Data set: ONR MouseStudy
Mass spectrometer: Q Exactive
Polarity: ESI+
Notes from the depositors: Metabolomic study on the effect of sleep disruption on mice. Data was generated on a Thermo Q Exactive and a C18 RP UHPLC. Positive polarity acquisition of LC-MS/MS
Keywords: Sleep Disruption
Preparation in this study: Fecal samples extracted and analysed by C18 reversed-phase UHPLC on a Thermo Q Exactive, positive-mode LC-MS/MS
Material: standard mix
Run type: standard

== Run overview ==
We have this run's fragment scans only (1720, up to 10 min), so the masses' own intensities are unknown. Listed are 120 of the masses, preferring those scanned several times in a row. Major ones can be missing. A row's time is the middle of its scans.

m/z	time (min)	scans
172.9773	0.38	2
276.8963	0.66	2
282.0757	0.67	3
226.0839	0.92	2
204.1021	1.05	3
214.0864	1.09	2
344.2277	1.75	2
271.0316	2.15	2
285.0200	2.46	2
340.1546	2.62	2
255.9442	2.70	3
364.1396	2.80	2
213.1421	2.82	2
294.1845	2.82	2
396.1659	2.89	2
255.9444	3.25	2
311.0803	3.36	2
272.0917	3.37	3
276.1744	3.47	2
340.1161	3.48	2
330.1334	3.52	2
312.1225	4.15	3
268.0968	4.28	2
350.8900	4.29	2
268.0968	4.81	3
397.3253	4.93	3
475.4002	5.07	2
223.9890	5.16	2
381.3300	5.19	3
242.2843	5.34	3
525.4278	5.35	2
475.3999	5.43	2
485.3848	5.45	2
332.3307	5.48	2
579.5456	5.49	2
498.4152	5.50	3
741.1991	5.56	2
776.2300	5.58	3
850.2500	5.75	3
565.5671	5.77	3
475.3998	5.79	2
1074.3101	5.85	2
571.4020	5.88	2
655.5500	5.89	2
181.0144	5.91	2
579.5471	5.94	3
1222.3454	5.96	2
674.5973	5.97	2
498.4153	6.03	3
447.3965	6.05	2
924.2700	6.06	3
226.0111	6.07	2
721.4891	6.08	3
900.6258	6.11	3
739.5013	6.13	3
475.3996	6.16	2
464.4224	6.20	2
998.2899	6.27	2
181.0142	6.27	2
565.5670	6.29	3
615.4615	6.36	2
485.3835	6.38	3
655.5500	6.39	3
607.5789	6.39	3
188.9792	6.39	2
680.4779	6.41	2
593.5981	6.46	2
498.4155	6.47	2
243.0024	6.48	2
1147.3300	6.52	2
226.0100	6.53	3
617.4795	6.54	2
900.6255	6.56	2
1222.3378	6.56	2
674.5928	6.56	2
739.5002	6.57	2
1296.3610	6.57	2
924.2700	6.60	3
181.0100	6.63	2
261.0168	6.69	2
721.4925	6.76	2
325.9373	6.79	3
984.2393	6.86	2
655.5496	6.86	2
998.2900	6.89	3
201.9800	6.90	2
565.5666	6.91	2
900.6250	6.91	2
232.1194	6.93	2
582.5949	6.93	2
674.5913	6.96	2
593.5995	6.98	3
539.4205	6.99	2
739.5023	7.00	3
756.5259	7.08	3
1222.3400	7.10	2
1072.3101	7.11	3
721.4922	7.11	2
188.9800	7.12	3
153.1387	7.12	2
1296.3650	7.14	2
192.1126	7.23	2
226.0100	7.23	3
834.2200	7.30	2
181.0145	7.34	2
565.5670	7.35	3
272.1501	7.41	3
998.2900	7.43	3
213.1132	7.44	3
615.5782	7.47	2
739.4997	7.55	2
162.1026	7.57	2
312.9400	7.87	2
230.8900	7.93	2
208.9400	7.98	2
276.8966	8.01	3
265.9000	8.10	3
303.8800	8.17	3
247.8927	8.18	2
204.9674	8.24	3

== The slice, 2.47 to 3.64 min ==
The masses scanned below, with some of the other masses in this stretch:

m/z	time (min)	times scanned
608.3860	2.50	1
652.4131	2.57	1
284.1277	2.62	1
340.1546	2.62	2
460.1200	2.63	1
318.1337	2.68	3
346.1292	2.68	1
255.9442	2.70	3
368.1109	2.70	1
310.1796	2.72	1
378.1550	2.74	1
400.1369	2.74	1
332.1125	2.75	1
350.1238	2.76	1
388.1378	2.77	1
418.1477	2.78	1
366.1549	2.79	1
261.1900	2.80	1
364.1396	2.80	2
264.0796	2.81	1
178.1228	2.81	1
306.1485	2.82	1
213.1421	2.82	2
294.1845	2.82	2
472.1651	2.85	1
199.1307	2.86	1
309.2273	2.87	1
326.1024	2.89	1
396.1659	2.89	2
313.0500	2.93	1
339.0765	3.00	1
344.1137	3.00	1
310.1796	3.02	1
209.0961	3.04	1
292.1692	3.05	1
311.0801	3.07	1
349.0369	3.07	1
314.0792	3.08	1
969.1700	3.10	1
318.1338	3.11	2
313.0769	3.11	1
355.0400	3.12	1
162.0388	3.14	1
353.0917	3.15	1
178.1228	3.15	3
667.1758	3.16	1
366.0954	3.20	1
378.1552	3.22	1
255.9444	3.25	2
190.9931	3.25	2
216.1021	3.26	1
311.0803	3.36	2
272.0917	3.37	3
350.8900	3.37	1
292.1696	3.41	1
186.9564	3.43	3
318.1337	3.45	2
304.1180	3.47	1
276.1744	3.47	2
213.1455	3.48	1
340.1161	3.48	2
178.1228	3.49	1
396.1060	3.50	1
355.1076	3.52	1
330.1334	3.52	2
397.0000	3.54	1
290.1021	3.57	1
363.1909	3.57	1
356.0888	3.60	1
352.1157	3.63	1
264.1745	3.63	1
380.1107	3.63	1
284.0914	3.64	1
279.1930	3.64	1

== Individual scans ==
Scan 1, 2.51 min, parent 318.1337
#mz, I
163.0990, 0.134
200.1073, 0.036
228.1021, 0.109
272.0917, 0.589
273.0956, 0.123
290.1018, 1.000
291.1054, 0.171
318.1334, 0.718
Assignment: C17H20NO5+; most likely C17H19NO5 as [M+H]+. No structure assigned.
Peak assignments: 163.0990 C10H13NO+•; 228.1021 C14H14NO2+ (loss of C3H6O3); 272.0917 C15H14NO4+ (loss of C2H6O); 290.1018 C15H16NO5+ (loss of C2H4); 318.1334 precursor

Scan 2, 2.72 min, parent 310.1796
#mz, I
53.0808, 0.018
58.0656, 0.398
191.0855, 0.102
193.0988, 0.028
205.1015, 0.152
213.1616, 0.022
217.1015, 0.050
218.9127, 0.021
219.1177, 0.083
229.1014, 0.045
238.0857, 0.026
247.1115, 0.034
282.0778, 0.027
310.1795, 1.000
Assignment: The ion is C20H24NO2+.
Peak assignments: 58.0656 C3H8N+; 191.0855 C15H11+ (loss of C5H13NO2); 205.1015 C16H13+ (loss of C4H11NO2); 217.1015 C17H13+; 219.1177 C17H15+ (loss of C3H9NO2); 229.1014 C18H13+; 238.0857 C15H12NO2+ (loss of C5H12); 247.1115 C18H15O+; 310.1795 precursor

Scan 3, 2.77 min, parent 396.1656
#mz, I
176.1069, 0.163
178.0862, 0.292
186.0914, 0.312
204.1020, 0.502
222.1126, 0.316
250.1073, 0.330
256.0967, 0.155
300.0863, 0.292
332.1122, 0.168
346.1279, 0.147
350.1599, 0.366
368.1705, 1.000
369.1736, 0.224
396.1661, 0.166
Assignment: C19H26NO8+; most likely C19H25NO8 as [M+H]+. No structure assigned.
Peak assignments: 176.1069 C11H14NO+; 178.0862 C10H12NO2+; 186.0914 C12H12NO+; 204.1020 C12H14NO2+ (loss of C7H12O6); 222.1126 C12H16NO3+ (loss of C7H10O5); 250.1073 C13H16NO4+ (loss of C6H10O4); 300.0863 C16H14NO5+; 332.1122 C17H18NO6+; 346.1279 C18H20NO6+; 350.1599 C18H24NO6+ (loss of CH2O2); 368.1705 C18H26NO7+ (loss of CO); 396.1661 precursor

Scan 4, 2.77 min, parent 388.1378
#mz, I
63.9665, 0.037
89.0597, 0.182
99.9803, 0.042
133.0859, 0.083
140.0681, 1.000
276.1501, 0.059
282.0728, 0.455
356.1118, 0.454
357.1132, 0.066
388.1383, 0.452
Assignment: C18H23NNaO7+; most likely C18H23NO7 as [M+Na]+. No structure assigned. This ion alone may not settle the call.
Peak assignments: 89.0597 C4H9O2+; 133.0859 C6H13O3+; 140.0681 C5H11NNaO2+; 282.0728 C14H13NNaO4+ (loss of C4H10O3); 356.1118 C17H19NNaO6+ (loss of CH4O); 388.1383 precursor

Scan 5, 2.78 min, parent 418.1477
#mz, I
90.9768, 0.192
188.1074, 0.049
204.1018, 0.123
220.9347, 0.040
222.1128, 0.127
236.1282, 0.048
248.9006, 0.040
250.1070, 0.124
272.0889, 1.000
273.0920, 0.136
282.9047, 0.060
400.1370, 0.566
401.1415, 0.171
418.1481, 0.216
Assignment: C19H25NNaO8+; most likely C19H25NO8 as [M+Na]+. No structure assigned. This ion alone may not settle the call.
Peak assignments: 188.1074 C12H14NO+; 204.1018 C12H14NO2+; 222.1128 C12H16NO3+ (loss of C7H9NaO5); 236.1282 C13H18NO3+ (loss of C6H7NaO5); 250.1070 C13H16NO4+ (loss of C6H9NaO4); 272.0889 C13H15NNaO4+ (loss of C6H10O4); 400.1370 C19H23NNaO7+ (loss of H2O); 418.1481 precursor

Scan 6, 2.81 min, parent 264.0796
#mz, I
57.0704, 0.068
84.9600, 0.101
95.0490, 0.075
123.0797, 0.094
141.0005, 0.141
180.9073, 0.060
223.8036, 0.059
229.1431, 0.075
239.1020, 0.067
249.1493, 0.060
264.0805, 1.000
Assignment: The ion is C12H14N3O2S+. A better scan would help confirm this.

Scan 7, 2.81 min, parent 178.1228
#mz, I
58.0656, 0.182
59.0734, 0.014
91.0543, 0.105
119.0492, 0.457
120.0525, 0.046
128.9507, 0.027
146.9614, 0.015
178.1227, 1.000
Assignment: The ion is C11H16NO+. Likely class: Benzene and substituted derivatives.
Peak assignments: 58.0656 C3H8N+ (loss of C8H8O); 91.0543 C7H7+ (loss of C4H9NO); 119.0492 C8H7O+ (loss of C3H9N); 178.1227 precursor
Structure candidates for C11H16NO [M]+, most likely first: (3-formylphenyl)methyl-trimethylazanium, C[N+](C)(C)Cc1cccc(C=O)c1, p=0.34; (2-formylphenyl)methyl-trimethylazanium, C[N+](C)(C)Cc1ccccc1C=O, p=0.27; trimethyl(phenacyl)azanium, C[N+](C)(C)CC(=O)c1ccccc1, p=0.16; (4-formylphenyl)methyl-trimethylazanium, C[N+](C)(C)Cc1ccc(C=O)cc1, p=0.04; other, p=0.19

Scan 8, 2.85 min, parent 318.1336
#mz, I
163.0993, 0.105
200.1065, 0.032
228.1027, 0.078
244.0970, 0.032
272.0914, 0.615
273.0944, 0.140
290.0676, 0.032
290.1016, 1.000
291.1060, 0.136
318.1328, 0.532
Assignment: C17H20NO5+; most likely C17H19NO5 as [M+H]+. No structure assigned.
Peak assignments: 163.0993 C10H13NO+•; 228.1027 C14H14NO2+ (loss of C3H6O3); 272.0914 C15H14NO4+ (loss of C2H6O); 290.1016 C15H16NO5+ (loss of C2H4); 318.1328 precursor

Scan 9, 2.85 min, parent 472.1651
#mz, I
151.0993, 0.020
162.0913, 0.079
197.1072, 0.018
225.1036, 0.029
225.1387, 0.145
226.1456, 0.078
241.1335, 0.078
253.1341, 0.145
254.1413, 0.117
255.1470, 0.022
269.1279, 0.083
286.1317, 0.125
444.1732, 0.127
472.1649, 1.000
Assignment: Formula candidates: C30H22N3O3+ 0.10.

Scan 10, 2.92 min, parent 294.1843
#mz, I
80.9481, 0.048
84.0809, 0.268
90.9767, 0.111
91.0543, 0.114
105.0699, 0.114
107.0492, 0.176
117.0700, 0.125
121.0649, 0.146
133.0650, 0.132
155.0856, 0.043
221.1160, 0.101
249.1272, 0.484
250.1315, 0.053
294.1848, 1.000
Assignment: C20H24NO+; most likely C20H23NO as [M+H]+. No structure assigned. Likely class: Dibenzocycloheptenes.
Peak assignments: 84.0809 C5H10N+; 91.0543 C7H7+; 105.0699 C8H9+ (loss of C12H15NO); 107.0492 C7H7O+ (loss of C13H17N); 117.0700 C9H9+ (loss of C11H15NO); 121.0649 C8H9O+ (loss of C12H15N); 133.0650 C9H9O+ (loss of C11H15N); 155.0856 C12H11+ (loss of C8H13NO); 249.1272 C18H17O+ (loss of C2H7N); 294.1848 precursor
Structure candidates for C20H23NO [M+H]+, most likely first: CN(C)CCC=C1c2ccccc2CCc2cc(O)ccc21, p=0.22; CN(C)CCC=C1c2ccccc2CCc2ccc(O)cc21, p=0.10; CN(C)CCC=C1c2ccccc2CCc2c(O)cccc21 (in silico), p=0.03; other, p=0.65

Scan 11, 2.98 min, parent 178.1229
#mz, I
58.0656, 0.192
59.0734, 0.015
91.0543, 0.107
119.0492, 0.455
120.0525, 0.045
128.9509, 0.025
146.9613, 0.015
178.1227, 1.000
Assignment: The ion is C11H16NO+. Likely class: Benzene and substituted derivatives.
Peak assignments: 58.0656 C3H8N+ (loss of C8H8O); 91.0543 C7H7+ (loss of C4H9NO); 119.0492 C8H7O+ (loss of C3H9N); 178.1227 precursor
Structure candidates for C11H16NO [M]+, most likely first: (3-formylphenyl)methyl-trimethylazanium, C[N+](C)(C)Cc1cccc(C=O)c1, p=0.34; (2-formylphenyl)methyl-trimethylazanium, C[N+](C)(C)Cc1ccccc1C=O, p=0.27; trimethyl(phenacyl)azanium, C[N+](C)(C)CC(=O)c1ccccc1, p=0.16; (4-formylphenyl)methyl-trimethylazanium, C[N+](C)(C)Cc1ccc(C=O)cc1, p=0.04; other, p=0.19

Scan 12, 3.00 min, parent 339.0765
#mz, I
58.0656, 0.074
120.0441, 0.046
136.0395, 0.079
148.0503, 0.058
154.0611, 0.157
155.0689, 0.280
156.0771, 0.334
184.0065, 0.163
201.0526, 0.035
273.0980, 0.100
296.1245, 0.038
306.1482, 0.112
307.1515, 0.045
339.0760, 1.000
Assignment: [M+H]+ of C13H14N4O5S; a weak lead is COc1cc(NS(=O)(=O)c2ccc(NC=O)cc2)nc(OC)n1 or something close to it. Likely class: Benzene and substituted derivatives.
Peak assignments: 58.0656 C3H8N+; 120.0441 C7H6NO+; 136.0395 C7H6NO2+; 148.0503 C7H6N3O+ (loss of C6H9NO4S); 154.0611 C6H8N3O2+ (loss of C7H7NO3S); 155.0689 C6H9N3O2+•; 156.0771 C6H10N3O2+ (loss of C7H5NO3S); 184.0065 C7H6NO3S+ (loss of C6H9N3O2); 201.0526 C10H7N3O2+•; 273.0980 C13H13N4O3+ (loss of H2O2S); 339.0760 precursor
Structure candidates for C13H14N4O5S [M+H]+, most likely first: COc1cc(NS(=O)(=O)c2ccc(NC=O)cc2)nc(OC)n1, p=0.41; COc1cc(OC)nc(NS(=O)(=O)c2ccc(NC=O)cc2)n1 (in silico), p=0.08; other, p=0.51

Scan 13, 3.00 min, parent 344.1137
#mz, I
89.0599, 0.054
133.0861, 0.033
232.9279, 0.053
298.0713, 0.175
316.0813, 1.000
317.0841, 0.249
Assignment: C18H18NO6+; most likely C18H17NO6 as [M+H]+. No structure assigned.
Peak assignments: 89.0599 C4H9O2+; 298.0713 C16H12NO5+ (loss of C2H6O); 316.0813 C16H14NO6+ (loss of C2H4)

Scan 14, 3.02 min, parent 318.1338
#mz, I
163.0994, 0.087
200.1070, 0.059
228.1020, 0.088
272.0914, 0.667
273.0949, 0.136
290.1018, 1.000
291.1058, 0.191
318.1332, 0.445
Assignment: C17H20NO5+; most likely C17H19NO5 as [M+H]+. No structure assigned.
Peak assignments: 200.1070 C13H14NO+ (loss of C4H6O4); 228.1020 C14H14NO2+ (loss of C3H6O3); 272.0914 C15H14NO4+ (loss of C2H6O); 290.1018 C15H16NO5+ (loss of C2H4); 318.1332 precursor

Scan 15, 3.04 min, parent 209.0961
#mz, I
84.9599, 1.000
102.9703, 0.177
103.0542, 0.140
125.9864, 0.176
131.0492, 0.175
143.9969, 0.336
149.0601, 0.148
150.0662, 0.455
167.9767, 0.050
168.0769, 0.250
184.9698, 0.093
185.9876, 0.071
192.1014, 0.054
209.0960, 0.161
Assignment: Probably not a sample metabolite as such: calcium adduct ion, CaC9H17N2O+.

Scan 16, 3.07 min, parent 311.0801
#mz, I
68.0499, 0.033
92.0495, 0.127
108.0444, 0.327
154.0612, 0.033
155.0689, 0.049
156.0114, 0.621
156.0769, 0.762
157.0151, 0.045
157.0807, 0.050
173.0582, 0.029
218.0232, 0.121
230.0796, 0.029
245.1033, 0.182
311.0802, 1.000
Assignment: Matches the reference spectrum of Sulfadimethoxine. Formula C12H14N4O4S, ion [M+H]+, structure COc1cc(NS(=O)(=O)c2ccc(N)cc2)nc(OC)n1. Ambiguous: Sulfadoxine (COc1ncnc(NS(=O)(=O)c2ccc(N)cc2)c1OC) fits too. Compound class: Benzenoids > Benzene and substituted derivatives.
Peak assignments: 92.0495 C6H6N+; 108.0444 C6H6NO+; 154.0612 C6H8N3O2+ (loss of C6H7NO2S); 156.0114 C6H6NO2S+ (loss of C6H9N3O2); 156.0769 C6H10N3O2+ (loss of C6H5NO2S); 218.0232 C6H8N3O4S+ (loss of C6H7N); 245.1033 C12H13N4O2+ (loss of H2O2S); 311.0802 precursor

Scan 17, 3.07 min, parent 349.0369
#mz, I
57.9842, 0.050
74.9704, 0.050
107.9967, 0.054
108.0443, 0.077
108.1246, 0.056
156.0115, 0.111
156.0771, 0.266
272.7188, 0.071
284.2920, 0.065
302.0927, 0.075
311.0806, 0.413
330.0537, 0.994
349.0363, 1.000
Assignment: Elutes with scan 16, and together they fit one molecule, C12H14N4O4S, as [M+H]+ there and [M+K]+ here. The ion is then C12H14KN4O4S+.

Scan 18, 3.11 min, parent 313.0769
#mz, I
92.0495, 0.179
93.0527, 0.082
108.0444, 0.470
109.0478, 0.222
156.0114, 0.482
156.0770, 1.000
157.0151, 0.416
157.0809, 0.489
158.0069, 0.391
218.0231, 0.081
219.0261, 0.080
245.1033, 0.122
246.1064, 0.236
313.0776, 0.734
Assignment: Unassigned.

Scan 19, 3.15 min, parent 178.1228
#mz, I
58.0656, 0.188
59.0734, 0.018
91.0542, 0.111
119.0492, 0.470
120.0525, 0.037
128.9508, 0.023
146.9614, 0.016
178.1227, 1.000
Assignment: The ion is C11H16NO+. Likely class: Benzene and substituted derivatives.
Peak assignments: 58.0656 C3H8N+ (loss of C8H8O); 91.0542 C7H7+ (loss of C4H9NO); 119.0492 C8H7O+ (loss of C3H9N); 178.1227 precursor
Structure candidates for C11H16NO [M]+, most likely first: (3-formylphenyl)methyl-trimethylazanium, C[N+](C)(C)Cc1cccc(C=O)c1, p=0.34; (2-formylphenyl)methyl-trimethylazanium, C[N+](C)(C)Cc1ccccc1C=O, p=0.27; trimethyl(phenacyl)azanium, C[N+](C)(C)CC(=O)c1ccccc1, p=0.16; (4-formylphenyl)methyl-trimethylazanium, C[N+](C)(C)Cc1ccc(C=O)cc1, p=0.04; other, p=0.19

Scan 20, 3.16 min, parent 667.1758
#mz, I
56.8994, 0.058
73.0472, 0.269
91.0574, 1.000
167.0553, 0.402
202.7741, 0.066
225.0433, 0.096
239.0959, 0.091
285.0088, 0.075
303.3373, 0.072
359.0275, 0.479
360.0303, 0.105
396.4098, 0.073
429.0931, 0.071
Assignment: Reads as siloxane background ion.

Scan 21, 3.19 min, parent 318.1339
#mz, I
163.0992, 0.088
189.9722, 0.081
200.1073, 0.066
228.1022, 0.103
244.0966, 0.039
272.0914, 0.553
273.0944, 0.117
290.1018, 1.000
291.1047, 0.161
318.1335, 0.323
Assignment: Ion formula probably C17H20NO5+.
Peak assignments: 200.1073 C13H14NO+ (loss of C4H6O4); 228.1022 C14H14NO2+ (loss of C3H6O3); 272.0914 C15H14NO4+ (loss of C2H6O); 290.1018 C15H16NO5+ (loss of C2H4); 318.1335 precursor

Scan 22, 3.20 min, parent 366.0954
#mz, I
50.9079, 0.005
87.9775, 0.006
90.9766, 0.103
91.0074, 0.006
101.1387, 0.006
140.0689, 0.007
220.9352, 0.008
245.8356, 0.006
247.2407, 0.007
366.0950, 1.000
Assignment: Ion formula probably C18H17NNaO6+. This ion alone may not settle the call.

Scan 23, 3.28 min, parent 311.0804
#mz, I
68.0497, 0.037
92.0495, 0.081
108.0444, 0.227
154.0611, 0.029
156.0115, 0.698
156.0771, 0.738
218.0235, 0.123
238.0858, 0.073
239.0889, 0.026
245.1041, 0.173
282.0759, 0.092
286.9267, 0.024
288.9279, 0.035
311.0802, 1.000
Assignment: C12H14N4O4S, seen as [M+H]+. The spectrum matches Sulfadimethoxine, COc1cc(NS(=O)(=O)c2ccc(N)cc2)nc(OC)n1 (MSI level 2). The isomer Sulfadoxine (COc1ncnc(NS(=O)(=O)c2ccc(N)cc2)c1OC) fits about as well. Compound class: Benzenoids > Benzene and substituted derivatives.
Peak assignments: 108.0444 C6H6NO+; 156.0115 C6H6NO2S+ (loss of C6H9N3O2); 156.0771 C6H10N3O2+ (loss of C6H5NO2S); 218.0235 C6H8N3O4S+ (loss of C6H7N); 245.1041 C12H13N4O2+ (loss of H2O2S); 311.0802 precursor

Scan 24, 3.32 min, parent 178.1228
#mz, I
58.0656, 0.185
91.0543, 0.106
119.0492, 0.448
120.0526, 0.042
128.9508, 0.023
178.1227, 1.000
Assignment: The ion is C11H16NO+. Likely class: Benzene and substituted derivatives.
Peak assignments: 58.0656 C3H8N+ (loss of C8H8O); 91.0543 C7H7+ (loss of C4H9NO); 119.0492 C8H7O+ (loss of C3H9N); 178.1227 precursor
Structure candidates for C11H16NO [M]+, most likely first: (3-formylphenyl)methyl-trimethylazanium, C[N+](C)(C)Cc1cccc(C=O)c1, p=0.34; (2-formylphenyl)methyl-trimethylazanium, C[N+](C)(C)Cc1ccccc1C=O, p=0.27; trimethyl(phenacyl)azanium, C[N+](C)(C)CC(=O)c1ccccc1, p=0.16; (4-formylphenyl)methyl-trimethylazanium, C[N+](C)(C)Cc1ccc(C=O)cc1, p=0.04; other, p=0.19

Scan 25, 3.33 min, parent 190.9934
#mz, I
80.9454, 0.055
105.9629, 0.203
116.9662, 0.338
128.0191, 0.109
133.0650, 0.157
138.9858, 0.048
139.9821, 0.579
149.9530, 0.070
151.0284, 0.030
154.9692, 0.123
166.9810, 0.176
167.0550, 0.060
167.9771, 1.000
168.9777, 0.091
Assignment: Reads as inorganic or metal-containing ion.

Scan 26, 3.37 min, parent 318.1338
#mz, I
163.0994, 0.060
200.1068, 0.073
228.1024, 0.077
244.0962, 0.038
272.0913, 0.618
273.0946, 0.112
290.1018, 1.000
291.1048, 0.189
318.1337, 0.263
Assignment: C17H20NO5+; most likely C17H19NO5 as [M+H]+. No structure assigned.
Peak assignments: 200.1068 C13H14NO+ (loss of C4H6O4); 228.1024 C14H14NO2+ (loss of C3H6O3); 272.0913 C15H14NO4+ (loss of C2H6O); 290.1018 C15H16NO5+ (loss of C2H4); 318.1337 precursor

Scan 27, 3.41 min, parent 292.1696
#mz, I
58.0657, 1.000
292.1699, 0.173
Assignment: C20H22NO+; most likely C20H21NO as [M+H]+. No structure assigned.
Peak assignments: 58.0657 C3H8N+; 292.1699 precursor
Structure candidates for C20H21NO [M+H]+, most likely first: Cotriptyline, CN(C)CC(=O)C=C1c2ccccc2CCc2ccccc21, p=0.31; other, p=0.69

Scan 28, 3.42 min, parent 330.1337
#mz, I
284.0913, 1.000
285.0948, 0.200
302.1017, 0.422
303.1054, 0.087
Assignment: C18H20NO5+; most likely C18H19NO5 as [M+H]+. No structure assigned.
Peak assignments: 284.0913 C16H14NO4+ (loss of C2H6O); 302.1017 C16H16NO5+ (loss of C2H4)

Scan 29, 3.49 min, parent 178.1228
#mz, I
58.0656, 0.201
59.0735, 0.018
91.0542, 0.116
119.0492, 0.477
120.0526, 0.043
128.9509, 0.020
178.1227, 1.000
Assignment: The ion is C11H16NO+. Likely class: Benzene and substituted derivatives.
Peak assignments: 58.0656 C3H8N+ (loss of C8H8O); 91.0542 C7H7+ (loss of C4H9NO); 119.0492 C8H7O+ (loss of C3H9N); 178.1227 precursor
Structure candidates for C11H16NO [M]+, most likely first: (3-formylphenyl)methyl-trimethylazanium, C[N+](C)(C)Cc1cccc(C=O)c1, p=0.34; (2-formylphenyl)methyl-trimethylazanium, C[N+](C)(C)Cc1ccccc1C=O, p=0.27; trimethyl(phenacyl)azanium, C[N+](C)(C)CC(=O)c1ccccc1, p=0.16; (4-formylphenyl)methyl-trimethylazanium, C[N+](C)(C)Cc1ccc(C=O)cc1, p=0.04; other, p=0.19

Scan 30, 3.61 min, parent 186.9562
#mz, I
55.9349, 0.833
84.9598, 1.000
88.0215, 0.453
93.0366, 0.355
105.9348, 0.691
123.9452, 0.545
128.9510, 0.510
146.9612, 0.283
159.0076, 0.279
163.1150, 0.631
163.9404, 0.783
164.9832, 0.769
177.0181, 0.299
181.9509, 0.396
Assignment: Reads as inorganic or metal-containing ion.

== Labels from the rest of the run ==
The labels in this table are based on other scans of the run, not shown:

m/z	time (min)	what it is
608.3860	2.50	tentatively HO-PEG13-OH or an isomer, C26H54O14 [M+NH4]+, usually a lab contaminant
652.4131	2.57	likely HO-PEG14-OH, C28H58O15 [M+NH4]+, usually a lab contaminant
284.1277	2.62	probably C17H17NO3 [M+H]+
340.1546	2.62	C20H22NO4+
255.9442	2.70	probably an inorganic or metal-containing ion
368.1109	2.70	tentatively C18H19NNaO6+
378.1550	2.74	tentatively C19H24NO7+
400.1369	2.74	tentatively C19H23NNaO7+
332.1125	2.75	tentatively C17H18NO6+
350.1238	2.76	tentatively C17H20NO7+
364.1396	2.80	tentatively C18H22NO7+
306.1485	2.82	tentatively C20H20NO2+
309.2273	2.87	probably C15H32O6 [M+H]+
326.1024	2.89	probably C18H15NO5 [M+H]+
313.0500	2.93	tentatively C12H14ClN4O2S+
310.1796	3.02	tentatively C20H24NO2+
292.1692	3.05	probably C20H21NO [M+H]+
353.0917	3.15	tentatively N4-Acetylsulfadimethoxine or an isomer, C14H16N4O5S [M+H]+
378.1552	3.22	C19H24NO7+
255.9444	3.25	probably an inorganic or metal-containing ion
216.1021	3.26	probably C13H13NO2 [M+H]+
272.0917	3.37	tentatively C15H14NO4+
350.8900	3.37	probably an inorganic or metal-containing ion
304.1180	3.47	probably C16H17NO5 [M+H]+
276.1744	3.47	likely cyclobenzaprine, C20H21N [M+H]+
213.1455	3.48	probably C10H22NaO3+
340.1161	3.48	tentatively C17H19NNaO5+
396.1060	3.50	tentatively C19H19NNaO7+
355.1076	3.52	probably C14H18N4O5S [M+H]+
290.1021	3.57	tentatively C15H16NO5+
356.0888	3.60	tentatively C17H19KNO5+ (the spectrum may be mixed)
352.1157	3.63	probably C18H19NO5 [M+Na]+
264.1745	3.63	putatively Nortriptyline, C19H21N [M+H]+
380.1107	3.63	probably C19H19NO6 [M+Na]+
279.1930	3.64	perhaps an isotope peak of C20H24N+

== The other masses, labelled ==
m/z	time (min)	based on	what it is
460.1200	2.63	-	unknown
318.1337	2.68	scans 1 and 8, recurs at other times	probably C17H19NO5 [M+H]+ (perhaps background, or a peak's tail)
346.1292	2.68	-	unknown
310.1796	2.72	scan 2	C20H24NO2+
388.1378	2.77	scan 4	probably C18H23NO7 [M+Na]+
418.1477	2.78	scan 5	probably C19H25NO8 [M+Na]+
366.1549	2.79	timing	probably [M+H]+ of the molecule that gives 388.1378 (C18H23NO7)
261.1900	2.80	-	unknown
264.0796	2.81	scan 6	probably C12H14N3O2S+
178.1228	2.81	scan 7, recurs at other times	C11H16NO+ (perhaps background, or a peak's tail)
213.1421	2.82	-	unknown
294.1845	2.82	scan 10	probably C20H23NO [M+H]+
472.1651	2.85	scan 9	unknown
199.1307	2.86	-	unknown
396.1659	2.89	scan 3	probably C19H25NO8 [M+H]+
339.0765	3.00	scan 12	tentatively COc1cc(NS(=O)(=O)c2ccc(NC=O)cc2)nc(OC)n1 or an isomer, C13H14N4O5S [M+H]+
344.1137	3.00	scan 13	probably C18H17NO6 [M+H]+
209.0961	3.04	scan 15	probably a calcium adduct ion
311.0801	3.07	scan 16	putatively Sulfadimethoxine or an isomer, C12H14N4O4S [M+H]+, often an added standard
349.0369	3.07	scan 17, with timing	probably [M+K]+ of the molecule that gives 311.0801 (putatively Sulfadimethoxine or an isomer), often an added standard
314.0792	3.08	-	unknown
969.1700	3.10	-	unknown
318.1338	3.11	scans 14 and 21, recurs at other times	probably C17H19NO5 [M+H]+ (perhaps background, or a peak's tail)
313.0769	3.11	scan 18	unknown
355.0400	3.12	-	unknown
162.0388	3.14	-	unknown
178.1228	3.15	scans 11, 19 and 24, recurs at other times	C11H16NO+ (perhaps background, or a peak's tail)
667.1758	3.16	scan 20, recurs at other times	probably a siloxane background ion (perhaps background, or a peak's tail)
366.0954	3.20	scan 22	tentatively C18H17NNaO6+
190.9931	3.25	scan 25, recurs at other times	probably an inorganic or metal-containing ion (perhaps background, or a peak's tail)
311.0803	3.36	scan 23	putatively Sulfadimethoxine or an isomer, C12H14N4O4S [M+H]+, often an added standard
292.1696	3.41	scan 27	probably C20H21NO [M+H]+
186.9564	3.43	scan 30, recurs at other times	probably an inorganic or metal-containing ion (perhaps background, or a peak's tail)
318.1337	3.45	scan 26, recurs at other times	probably C17H19NO5 [M+H]+ (perhaps background, or a peak's tail)
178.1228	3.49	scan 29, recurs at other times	C11H16NO+ (perhaps background, or a peak's tail)
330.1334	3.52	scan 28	probably C18H19NO5 [M+H]+
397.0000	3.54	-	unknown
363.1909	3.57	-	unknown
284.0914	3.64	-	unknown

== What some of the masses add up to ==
- At 2.77 min, 2 masses probably come from one molecule, C18H23NO7: 388.1378 [M+Na]+ and 366.1549 [M+H]+.
- At 3.07 min, 2 masses probably come from one molecule, putatively Sulfadimethoxine or an isomer (C12H14N4O4S), often an added standard: 311.0801 [M+H]+ and 349.0369 [M+K]+.